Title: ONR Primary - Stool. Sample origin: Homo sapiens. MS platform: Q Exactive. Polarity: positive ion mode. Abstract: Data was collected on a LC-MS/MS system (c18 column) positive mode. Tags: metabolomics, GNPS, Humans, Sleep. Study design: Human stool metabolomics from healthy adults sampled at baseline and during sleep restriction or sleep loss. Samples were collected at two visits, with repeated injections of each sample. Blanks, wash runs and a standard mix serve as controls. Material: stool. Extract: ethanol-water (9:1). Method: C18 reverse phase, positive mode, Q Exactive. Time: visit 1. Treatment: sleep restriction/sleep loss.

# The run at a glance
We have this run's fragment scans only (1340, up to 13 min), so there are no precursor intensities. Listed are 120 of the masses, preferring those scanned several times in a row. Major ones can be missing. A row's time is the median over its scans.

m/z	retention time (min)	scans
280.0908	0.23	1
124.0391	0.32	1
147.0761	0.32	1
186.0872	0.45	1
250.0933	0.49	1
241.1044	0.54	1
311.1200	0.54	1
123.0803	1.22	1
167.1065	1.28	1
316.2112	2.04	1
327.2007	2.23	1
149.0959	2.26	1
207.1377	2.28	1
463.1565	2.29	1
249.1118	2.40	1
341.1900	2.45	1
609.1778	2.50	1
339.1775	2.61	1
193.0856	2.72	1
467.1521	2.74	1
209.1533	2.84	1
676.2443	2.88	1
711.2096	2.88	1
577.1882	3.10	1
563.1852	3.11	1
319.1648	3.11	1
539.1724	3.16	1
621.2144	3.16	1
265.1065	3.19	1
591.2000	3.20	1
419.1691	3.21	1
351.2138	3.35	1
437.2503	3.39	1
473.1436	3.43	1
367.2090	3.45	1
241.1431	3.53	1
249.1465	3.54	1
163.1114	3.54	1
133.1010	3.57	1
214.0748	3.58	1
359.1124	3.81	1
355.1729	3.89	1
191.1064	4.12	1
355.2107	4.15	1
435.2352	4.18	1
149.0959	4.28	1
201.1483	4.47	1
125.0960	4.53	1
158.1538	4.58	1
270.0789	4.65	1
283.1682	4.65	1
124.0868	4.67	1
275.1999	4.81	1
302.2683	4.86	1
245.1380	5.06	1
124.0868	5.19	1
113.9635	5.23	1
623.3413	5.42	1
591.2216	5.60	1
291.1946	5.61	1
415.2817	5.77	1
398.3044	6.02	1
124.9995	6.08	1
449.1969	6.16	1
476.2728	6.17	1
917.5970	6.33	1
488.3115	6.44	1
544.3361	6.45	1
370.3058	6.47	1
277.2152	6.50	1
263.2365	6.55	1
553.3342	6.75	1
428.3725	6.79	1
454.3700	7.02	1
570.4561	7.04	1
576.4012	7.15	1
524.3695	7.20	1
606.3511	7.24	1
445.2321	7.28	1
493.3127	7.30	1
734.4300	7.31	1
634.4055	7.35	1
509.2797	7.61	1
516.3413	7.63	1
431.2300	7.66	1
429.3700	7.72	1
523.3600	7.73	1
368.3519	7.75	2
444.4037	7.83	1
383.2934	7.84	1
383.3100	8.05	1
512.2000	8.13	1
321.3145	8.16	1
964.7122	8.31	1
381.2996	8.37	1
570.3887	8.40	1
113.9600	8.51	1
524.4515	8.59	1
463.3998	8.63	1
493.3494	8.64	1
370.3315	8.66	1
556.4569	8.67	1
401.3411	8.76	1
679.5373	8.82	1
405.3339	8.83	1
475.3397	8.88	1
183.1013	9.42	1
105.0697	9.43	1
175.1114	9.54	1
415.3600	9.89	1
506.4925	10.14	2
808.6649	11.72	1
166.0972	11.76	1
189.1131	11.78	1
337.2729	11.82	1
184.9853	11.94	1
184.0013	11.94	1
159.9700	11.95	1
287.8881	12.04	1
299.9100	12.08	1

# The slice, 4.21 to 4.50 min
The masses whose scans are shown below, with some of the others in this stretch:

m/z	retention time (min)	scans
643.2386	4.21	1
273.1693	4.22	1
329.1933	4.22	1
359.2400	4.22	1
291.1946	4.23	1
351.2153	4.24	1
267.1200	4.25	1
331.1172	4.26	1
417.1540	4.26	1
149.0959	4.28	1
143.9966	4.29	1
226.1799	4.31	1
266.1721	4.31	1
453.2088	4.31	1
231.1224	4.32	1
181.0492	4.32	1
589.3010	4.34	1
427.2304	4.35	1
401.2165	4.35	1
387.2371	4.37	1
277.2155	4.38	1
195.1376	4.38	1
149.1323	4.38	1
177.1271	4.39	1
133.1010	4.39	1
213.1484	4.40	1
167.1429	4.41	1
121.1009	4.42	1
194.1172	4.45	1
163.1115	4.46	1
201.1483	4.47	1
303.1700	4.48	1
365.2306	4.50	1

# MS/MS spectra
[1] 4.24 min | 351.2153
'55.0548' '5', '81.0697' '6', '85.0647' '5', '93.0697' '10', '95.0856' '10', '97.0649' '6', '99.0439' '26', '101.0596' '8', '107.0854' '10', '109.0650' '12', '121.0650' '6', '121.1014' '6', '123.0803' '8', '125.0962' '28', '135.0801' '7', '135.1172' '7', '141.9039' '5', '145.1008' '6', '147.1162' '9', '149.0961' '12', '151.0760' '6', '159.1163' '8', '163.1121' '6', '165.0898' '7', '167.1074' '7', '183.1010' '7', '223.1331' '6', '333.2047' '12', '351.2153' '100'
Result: Composition C20H31O5+; not identified further. This scan alone may not settle the call.
Peak formulas, by exact mass:
m/z 351.2153 precursor
m/z 333.2047 C20H29O4+ (loss of H2O)
m/z 223.1331 C13H19O3+
m/z 183.1010 C10H15O3+
m/z 167.1074 C10H15O2+
m/z 163.1121 C11H15O+
m/z 159.1163 C12H15+
m/z 151.0760 C9H11O2+
m/z 149.0961 C10H13O+
m/z 147.1162 C11H15+
m/z 145.1008 C11H13+
m/z 135.1172 C10H15+
m/z 135.0801 C9H11O+
m/z 125.0962 C8H13O+
m/z 123.0803 C8H11O+
m/z 121.1014 C9H13+
m/z 121.0650 C8H9O+
m/z 109.0650 C7H9O+
m/z 107.0854 C8H11+
m/z 101.0596 C5H9O2+
m/z 99.0439 C5H7O2+
m/z 97.0649 C6H9O+
m/z 95.0856 C7H11+
m/z 93.0697 C7H9+
m/z 85.0647 C5H9O+
m/z 81.0697 C6H9+
m/z 55.0548 C4H7+

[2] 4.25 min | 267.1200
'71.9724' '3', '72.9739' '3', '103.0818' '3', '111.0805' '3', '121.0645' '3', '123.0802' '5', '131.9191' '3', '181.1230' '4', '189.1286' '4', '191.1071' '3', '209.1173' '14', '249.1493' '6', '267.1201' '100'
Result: Ion formula probably C12H20NaO5+. This ion alone may not settle the call.
Peak formulas, by exact mass:
m/z 267.1201 precursor
m/z 209.1173 C12H17O3+
m/z 191.1071 C12H15O2+
m/z 181.1230 C11H17O2+ (loss of CH3NaO3)
m/z 123.0802 C8H11O+
m/z 121.0645 C8H9O+
m/z 111.0805 C7H11O+

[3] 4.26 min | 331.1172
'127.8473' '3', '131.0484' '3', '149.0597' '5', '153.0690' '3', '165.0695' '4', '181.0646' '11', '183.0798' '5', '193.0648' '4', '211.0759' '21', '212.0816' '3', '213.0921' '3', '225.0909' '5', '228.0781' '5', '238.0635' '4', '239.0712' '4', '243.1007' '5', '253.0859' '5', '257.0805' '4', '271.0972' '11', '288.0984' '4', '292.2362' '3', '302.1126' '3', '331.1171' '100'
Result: Ion formula probably C18H19O6+.
Peak formulas, by exact mass:
m/z 331.1171 precursor
m/z 288.0984 C16H16O5+•
m/z 271.0972 C16H15O4+ (loss of C2H4O2)
m/z 257.0805 C15H13O4+ (loss of C3H6O2)
m/z 253.0859 C16H13O3+ (loss of C2H6O3)
m/z 243.1007 C15H15O3+ (loss of C3H4O3)
m/z 228.0781 C14H12O3+•
m/z 225.0909 C15H13O2+
m/z 211.0759 C14H11O2+
m/z 193.0648 C14H9O+
m/z 183.0798 C13H11O+
m/z 181.0646 C13H9O+
m/z 165.0695 C13H9+
m/z 153.0690 C12H9+
m/z 149.0597 C9H9O2+
m/z 131.0484 C9H7O+
Chance of each structure for C18H18O6 [M+H]+:
COc1c2c(c(C=O)c3c(COC(C)=O)coc13)C(C)C(O)C=C2 15%
COc1cc(O)c2c(c1)C(=O)C1C(OC(C)=O)C=C(C)CC1C2=O 4%
something else 81%

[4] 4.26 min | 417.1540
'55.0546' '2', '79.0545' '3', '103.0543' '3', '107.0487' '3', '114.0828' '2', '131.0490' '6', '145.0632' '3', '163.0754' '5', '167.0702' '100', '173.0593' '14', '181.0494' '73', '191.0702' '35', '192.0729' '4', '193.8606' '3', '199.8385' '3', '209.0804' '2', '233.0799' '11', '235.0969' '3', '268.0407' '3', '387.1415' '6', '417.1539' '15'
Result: Composition C22H25O8+; not identified further. Class: Furanoid lignans.
Peak formulas, by exact mass:
m/z 417.1539 precursor
m/z 233.0799 C13H13O4+
m/z 191.0702 C11H11O3+
m/z 181.0494 C9H9O4+
m/z 173.0593 C11H9O2+
m/z 167.0702 C9H11O3+
m/z 163.0754 C10H11O2+
m/z 131.0490 C9H7O+

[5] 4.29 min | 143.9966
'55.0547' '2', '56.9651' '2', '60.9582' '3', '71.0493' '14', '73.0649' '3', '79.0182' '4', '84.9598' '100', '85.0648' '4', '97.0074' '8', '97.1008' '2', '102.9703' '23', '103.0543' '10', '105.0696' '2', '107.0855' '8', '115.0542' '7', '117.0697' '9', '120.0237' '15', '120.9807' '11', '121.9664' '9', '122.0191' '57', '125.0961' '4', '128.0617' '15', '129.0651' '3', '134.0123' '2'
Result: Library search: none. No confident formula.

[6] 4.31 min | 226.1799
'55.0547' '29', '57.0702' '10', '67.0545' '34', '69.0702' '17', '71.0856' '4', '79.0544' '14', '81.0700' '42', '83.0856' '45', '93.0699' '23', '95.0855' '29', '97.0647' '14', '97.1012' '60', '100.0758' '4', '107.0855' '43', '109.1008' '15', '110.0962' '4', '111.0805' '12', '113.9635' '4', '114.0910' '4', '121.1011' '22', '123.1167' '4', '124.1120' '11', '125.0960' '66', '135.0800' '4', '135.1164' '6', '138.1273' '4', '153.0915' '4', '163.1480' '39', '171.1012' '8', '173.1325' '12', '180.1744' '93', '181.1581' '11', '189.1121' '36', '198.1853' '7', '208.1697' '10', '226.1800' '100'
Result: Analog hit: FA 13:1;O2 | [M+H-H2O]+ | delta -0.9840 | +HN -O. 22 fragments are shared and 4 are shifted. That gives C13H24NO2+. Likely change: O replaced by NH (such as acid to amide). Treat the relationship as a lead only.
Peak formulas, by exact mass:
m/z 226.1800 precursor
m/z 181.1581 C12H21O+ (loss of CH3NO)
m/z 180.1744 C12H22N+ (loss of CH2O2)
m/z 163.1480 C12H19+ (loss of CH5NO2)
m/z 138.1273 C9H16N+ (loss of C4H8O2)
m/z 135.1164 C10H15+ (loss of C3H9NO2)
m/z 125.0960 C8H13O+
m/z 124.1120 C8H14N+
m/z 123.1167 C9H15+
m/z 121.1011 C9H13+
m/z 114.0910 C6H12NO+
m/z 111.0805 C7H11O+
m/z 110.0962 C7H12N+
m/z 109.1008 C8H13+
m/z 107.0855 C8H11+
m/z 100.0758 C5H10NO+
m/z 97.1012 C7H13+
m/z 97.0647 C6H9O+
m/z 95.0855 C7H11+
m/z 93.0699 C7H9+
m/z 83.0856 C6H11+
m/z 81.0700 C6H9+
m/z 79.0544 C6H7+
m/z 71.0856 C5H11+
m/z 69.0702 C5H9+
m/z 67.0545 C5H7+
m/z 57.0702 C4H9+
m/z 55.0547 C4H7+

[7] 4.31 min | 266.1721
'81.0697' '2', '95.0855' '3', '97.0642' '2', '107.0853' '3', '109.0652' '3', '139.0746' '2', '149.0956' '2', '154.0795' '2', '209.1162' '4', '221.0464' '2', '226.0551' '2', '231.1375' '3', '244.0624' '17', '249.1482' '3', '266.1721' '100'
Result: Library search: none. No confident formula. Small ions: 95.0855 C7H11+, 81.0697 C6H9+.

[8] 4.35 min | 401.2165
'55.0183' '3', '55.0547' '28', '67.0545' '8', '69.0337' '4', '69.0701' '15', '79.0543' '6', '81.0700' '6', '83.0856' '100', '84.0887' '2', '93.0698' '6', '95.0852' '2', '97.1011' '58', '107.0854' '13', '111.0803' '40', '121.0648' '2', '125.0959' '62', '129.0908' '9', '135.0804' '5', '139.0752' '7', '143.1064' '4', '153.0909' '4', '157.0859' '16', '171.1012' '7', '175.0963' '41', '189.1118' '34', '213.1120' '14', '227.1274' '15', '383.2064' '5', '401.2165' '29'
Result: Ion formula probably C20H33O8+.
Peak formulas, by exact mass:
m/z 401.2165 precursor
m/z 383.2064 C20H31O7+ (loss of H2O)
m/z 227.1274 C12H19O4+
m/z 213.1120 C11H17O4+
m/z 189.1118 C9H17O4+
m/z 175.0963 C8H15O4+
m/z 171.1012 C9H15O3+
m/z 157.0859 C8H13O3+
m/z 153.0909 C9H13O2+
m/z 139.0752 C8H11O2+
m/z 135.0804 C9H11O+
m/z 129.0908 C7H13O2+
m/z 125.0959 C8H13O+
m/z 111.0803 C7H11O+
m/z 107.0854 C8H11+
m/z 97.1011 C7H13+
m/z 93.0698 C7H9+
m/z 83.0856 C6H11+
m/z 81.0700 C6H9+
m/z 79.0543 C6H7+
m/z 69.0701 C5H9+
m/z 69.0337 C4H5O+
m/z 67.0545 C5H7+
m/z 55.0547 C4H7+

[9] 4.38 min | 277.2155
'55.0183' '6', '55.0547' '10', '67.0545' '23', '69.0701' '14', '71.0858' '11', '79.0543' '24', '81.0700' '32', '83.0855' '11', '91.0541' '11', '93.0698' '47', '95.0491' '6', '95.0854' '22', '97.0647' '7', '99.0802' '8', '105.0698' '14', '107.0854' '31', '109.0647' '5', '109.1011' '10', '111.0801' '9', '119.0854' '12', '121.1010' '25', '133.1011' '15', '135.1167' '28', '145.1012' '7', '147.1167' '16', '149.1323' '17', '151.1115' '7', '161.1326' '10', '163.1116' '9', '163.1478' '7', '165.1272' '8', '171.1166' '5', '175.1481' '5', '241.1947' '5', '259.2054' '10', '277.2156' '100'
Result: Composition C18H29O2+; not identified further.
Peak formulas, by exact mass:
m/z 277.2156 precursor
m/z 259.2054 C18H27O+ (loss of H2O)
m/z 241.1947 C18H25+ (loss of 2 H2O)
m/z 175.1481 C13H19+
m/z 165.1272 C11H17O+
m/z 163.1478 C12H19+
m/z 163.1116 C11H15O+
m/z 161.1326 C12H17+
m/z 151.1115 C10H15O+
m/z 149.1323 C11H17+
m/z 147.1167 C11H15+
m/z 145.1012 C11H13+
m/z 135.1167 C10H15+
m/z 133.1011 C10H13+
m/z 121.1010 C9H13+
m/z 119.0854 C9H11+
m/z 111.0801 C7H11O+
m/z 109.1011 C8H13+
m/z 109.0647 C7H9O+
m/z 107.0854 C8H11+
m/z 105.0698 C8H9+
m/z 99.0802 C6H11O+
m/z 97.0647 C6H9O+
m/z 95.0854 C7H11+
m/z 95.0491 C6H7O+
m/z 93.0698 C7H9+
m/z 91.0541 C7H7+
m/z 83.0855 C6H11+
m/z 81.0700 C6H9+
m/z 79.0543 C6H7+
m/z 71.0858 C5H11+
m/z 69.0701 C5H9+
m/z 67.0545 C5H7+
m/z 55.0547 C4H7+
m/z 55.0183 C3H3O+

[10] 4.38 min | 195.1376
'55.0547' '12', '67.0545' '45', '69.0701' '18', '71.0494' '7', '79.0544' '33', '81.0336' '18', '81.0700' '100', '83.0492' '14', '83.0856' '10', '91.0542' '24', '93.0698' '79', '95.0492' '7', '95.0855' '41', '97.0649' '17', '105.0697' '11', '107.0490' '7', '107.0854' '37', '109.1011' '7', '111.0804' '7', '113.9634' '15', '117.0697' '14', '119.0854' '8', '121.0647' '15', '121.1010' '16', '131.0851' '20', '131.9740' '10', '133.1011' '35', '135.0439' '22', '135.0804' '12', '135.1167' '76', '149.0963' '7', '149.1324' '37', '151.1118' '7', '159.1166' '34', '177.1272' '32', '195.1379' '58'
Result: Composition C12H19O2+; not identified further.
Peak formulas, by exact mass:
m/z 195.1379 precursor
m/z 177.1272 C12H17O+ (loss of H2O)
m/z 159.1166 C12H15+ (loss of 2 H2O)
m/z 151.1118 C10H15O+ (loss of C2H4O)
m/z 149.1324 C11H17+ (loss of CH2O2)
m/z 149.0963 C10H13O+ (loss of C2H6O)
m/z 135.1167 C10H15+ (loss of C2H4O2)
m/z 135.0804 C9H11O+ (loss of C3H8O)
m/z 133.1011 C10H13+ (loss of C2H6O2)
m/z 131.0851 C10H11+
m/z 121.1010 C9H13+ (loss of C3H6O2)
m/z 121.0647 C8H9O+ (loss of C4H10O)
m/z 119.0854 C9H11+ (loss of C3H8O2)
m/z 117.0697 C9H9+
m/z 111.0804 C7H11O+ (loss of C5H8O)
m/z 109.1011 C8H13+ (loss of C4H6O2)
m/z 107.0854 C8H11+ (loss of C4H8O2)
m/z 107.0490 C7H7O+ (loss of C5H12O)
m/z 105.0697 C8H9+ (loss of C4H10O2)
m/z 97.0649 C6H9O+ (loss of C6H10O)
m/z 95.0855 C7H11+
m/z 95.0492 C6H7O+
m/z 93.0698 C7H9+
m/z 91.0542 C7H7+
m/z 83.0856 C6H11+
m/z 83.0492 C5H7O+
m/z 81.0700 C6H9+
m/z 81.0336 C5H5O+
m/z 79.0544 C6H7+
m/z 71.0494 C4H7O+
m/z 69.0701 C5H9+
m/z 67.0545 C5H7+
m/z 55.0547 C4H7+

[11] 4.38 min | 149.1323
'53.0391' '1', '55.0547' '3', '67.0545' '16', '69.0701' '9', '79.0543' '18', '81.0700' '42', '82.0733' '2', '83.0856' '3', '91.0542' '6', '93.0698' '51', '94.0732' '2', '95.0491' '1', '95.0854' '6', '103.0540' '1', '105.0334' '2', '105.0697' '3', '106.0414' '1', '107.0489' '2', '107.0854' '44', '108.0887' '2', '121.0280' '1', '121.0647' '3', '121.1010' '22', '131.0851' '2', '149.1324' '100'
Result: Composition C11H17+; not identified further.
Peak formulas, by exact mass:
m/z 149.1324 precursor
m/z 121.1010 C9H13+ (loss of C2H4)
m/z 107.0854 C8H11+ (loss of C3H6)
m/z 105.0697 C8H9+ (loss of C3H8)
m/z 95.0854 C7H11+ (loss of C4H6)
m/z 93.0698 C7H9+ (loss of C4H8)
m/z 91.0542 C7H7+ (loss of C4H10)
m/z 83.0856 C6H11+ (loss of C5H6)
m/z 81.0700 C6H9+ (loss of C5H8)
m/z 79.0543 C6H7+ (loss of C5H10)
m/z 69.0701 C5H9+ (loss of C6H8)
m/z 67.0545 C5H7+ (loss of C6H10)
m/z 55.0547 C4H7+ (loss of C7H10)

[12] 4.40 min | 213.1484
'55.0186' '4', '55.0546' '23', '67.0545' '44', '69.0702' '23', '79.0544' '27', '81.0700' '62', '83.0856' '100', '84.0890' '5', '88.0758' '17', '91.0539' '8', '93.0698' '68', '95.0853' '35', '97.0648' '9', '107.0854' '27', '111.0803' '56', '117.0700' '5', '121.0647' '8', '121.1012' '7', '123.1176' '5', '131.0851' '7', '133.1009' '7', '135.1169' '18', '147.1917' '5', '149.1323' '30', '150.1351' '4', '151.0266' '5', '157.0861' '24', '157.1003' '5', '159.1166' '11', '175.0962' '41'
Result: Composition C12H21O3+; not identified further.
Peak formulas, by exact mass:
m/z 159.1166 C12H15+ (loss of 3 H2O)
m/z 157.0861 C8H13O3+ (loss of C4H8)
m/z 149.1323 C11H17+ (loss of CH2O2 + H2O)
m/z 135.1169 C10H15+ (loss of C2H6O3)
m/z 133.1009 C10H13+
m/z 131.0851 C10H11+
m/z 123.1176 C9H15+ (loss of C3H6O3)
m/z 121.1012 C9H13+ (loss of C3H8O3)
m/z 117.0700 C9H9+
m/z 111.0803 C7H11O+
m/z 107.0854 C8H11+
m/z 97.0648 C6H9O+
m/z 95.0853 C7H11+
m/z 93.0698 C7H9+
m/z 91.0539 C7H7+
m/z 83.0856 C6H11+
m/z 81.0700 C6H9+
m/z 79.0544 C6H7+
m/z 69.0702 C5H9+
m/z 67.0545 C5H7+
m/z 55.0546 C4H7+
m/z 55.0186 C3H3O+

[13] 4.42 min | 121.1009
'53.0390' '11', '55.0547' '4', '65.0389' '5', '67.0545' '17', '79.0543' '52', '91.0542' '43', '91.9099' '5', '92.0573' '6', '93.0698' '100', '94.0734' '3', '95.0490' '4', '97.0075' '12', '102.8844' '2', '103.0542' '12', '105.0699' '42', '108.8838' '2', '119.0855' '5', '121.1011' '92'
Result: Composition C9H13+; not identified further.
Peak formulas, by exact mass:
m/z 121.1011 precursor
m/z 105.0699 C8H9+ (loss of CH4)
m/z 93.0698 C7H9+ (loss of C2H4)
m/z 91.0542 C7H7+ (loss of C2H6)
m/z 79.0543 C6H7+ (loss of C3H6)
m/z 67.0545 C5H7+ (loss of C4H6)
m/z 65.0389 C5H5+ (loss of C4H8)
m/z 55.0547 C4H7+ (loss of C5H6)
m/z 53.0390 C4H5+ (loss of C5H8)

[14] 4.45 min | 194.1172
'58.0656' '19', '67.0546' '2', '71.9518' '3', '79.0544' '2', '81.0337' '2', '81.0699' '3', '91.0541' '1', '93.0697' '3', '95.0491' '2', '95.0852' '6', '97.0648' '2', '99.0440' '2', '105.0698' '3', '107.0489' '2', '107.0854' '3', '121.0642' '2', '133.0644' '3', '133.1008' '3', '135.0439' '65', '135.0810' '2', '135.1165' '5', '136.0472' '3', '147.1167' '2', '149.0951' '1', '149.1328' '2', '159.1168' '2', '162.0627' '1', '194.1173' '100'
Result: Composition C11H16NO2+; not identified further.
Peak formulas, by exact mass:
m/z 194.1173 precursor
m/z 135.1165 C10H15+ (loss of CHNO2)
m/z 135.0439 C8H7O2+ (loss of C3H9N)
m/z 133.1008 C10H13+ (loss of CH3NO2)
m/z 133.0644 C9H9O+ (loss of C2H7NO)
m/z 107.0854 C8H11+ (loss of C3H5NO2)
m/z 105.0698 C8H9+ (loss of C3H7NO2)
m/z 95.0852 C7H11+ (loss of C4H5NO2)
m/z 93.0697 C7H9+
m/z 81.0699 C6H9+
m/z 58.0656 C3H8N+

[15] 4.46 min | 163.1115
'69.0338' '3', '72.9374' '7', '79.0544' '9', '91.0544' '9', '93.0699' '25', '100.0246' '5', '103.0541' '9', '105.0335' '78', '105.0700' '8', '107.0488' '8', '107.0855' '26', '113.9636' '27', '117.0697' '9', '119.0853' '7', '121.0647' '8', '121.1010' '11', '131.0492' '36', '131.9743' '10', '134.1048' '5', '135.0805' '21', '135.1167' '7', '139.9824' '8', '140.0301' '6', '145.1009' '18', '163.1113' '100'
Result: Composition C11H15O+; not identified further.
Peak formulas, by exact mass:
m/z 163.1113 precursor
m/z 145.1009 C11H13+ (loss of H2O)
m/z 135.1167 C10H15+ (loss of CO)
m/z 135.0805 C9H11O+ (loss of C2H4)
m/z 121.1010 C9H13+ (loss of C2H2O)
m/z 121.0647 C8H9O+ (loss of C3H6)
m/z 119.0853 C9H11+ (loss of C2H4O)
m/z 117.0697 C9H9+ (loss of C2H6O)
m/z 107.0855 C8H11+ (loss of C3H4O)
m/z 107.0488 C7H7O+ (loss of C4H8)
m/z 105.0700 C8H9+ (loss of C3H6O)
m/z 105.0335 C7H5O+ (loss of C4H10)
m/z 103.0541 C8H7+ (loss of C3H8O)
m/z 93.0699 C7H9+ (loss of C4H6O)
m/z 91.0544 C7H7+ (loss of C4H8O)
m/z 79.0544 C6H7+ (loss of C5H8O)
m/z 69.0338 C4H5O+ (loss of C7H10)
Chance of each structure for C11H16O2 [M+H-H2O]+:
Dihydroactinidiolide, CC1(C)CCCC2(C)OC(=O)C=C12 4%
3-hydroxy-3,7-dimethyl-2,3a,4,7a-tetrahydro-1H-inden-5-one, CC1=CC(=O)CC2C1CCC2(C)O 4%
CCC(O)C=CC=CC=CC(C)=O (in silico) 3%
something else 89%

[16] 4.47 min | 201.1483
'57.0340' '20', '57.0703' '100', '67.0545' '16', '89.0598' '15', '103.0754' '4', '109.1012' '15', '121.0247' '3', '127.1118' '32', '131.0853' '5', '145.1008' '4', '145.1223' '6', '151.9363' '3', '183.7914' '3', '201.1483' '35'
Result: Composition C11H21O3+; not identified further.
Peak formulas, by exact mass:
m/z 201.1483 precursor
m/z 145.1223 C8H17O2+ (loss of C3H4O)
m/z 131.0853 C10H11+
m/z 127.1118 C8H15O+ (loss of C3H6O2)
m/z 109.1012 C8H13+ (loss of C3H8O3)
m/z 103.0754 C5H11O2+ (loss of C6H10O)
m/z 67.0545 C5H7+
m/z 57.0703 C4H9+
m/z 57.0340 C3H5O+

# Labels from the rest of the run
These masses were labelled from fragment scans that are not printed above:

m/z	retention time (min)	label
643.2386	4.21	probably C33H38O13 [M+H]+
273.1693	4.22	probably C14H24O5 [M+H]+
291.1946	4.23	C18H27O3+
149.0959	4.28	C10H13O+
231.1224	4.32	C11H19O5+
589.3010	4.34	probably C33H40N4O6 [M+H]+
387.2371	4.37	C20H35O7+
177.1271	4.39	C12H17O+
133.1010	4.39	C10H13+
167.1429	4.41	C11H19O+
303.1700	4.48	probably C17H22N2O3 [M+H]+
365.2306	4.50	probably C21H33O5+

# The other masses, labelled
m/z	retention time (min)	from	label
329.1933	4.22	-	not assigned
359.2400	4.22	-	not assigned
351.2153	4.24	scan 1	probably C20H31O5+
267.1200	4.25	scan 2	tentatively C12H20NaO5+
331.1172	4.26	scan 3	tentatively C18H19O6+
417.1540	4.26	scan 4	C22H25O8+
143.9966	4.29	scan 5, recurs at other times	not assigned (perhaps background, or a peak's tail)
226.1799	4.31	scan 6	C13H24NO2+
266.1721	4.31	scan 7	not assigned
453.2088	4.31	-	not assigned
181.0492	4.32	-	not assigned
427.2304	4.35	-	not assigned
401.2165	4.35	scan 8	tentatively C20H33O8+
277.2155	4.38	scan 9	C18H29O2+
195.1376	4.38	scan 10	C12H19O2+
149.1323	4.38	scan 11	C11H17+
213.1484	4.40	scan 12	C12H21O3+
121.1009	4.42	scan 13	C9H13+
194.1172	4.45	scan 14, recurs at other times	C11H16NO2+ (perhaps background, or a peak's tail)
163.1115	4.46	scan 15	C11H15O+
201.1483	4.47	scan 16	C11H21O3+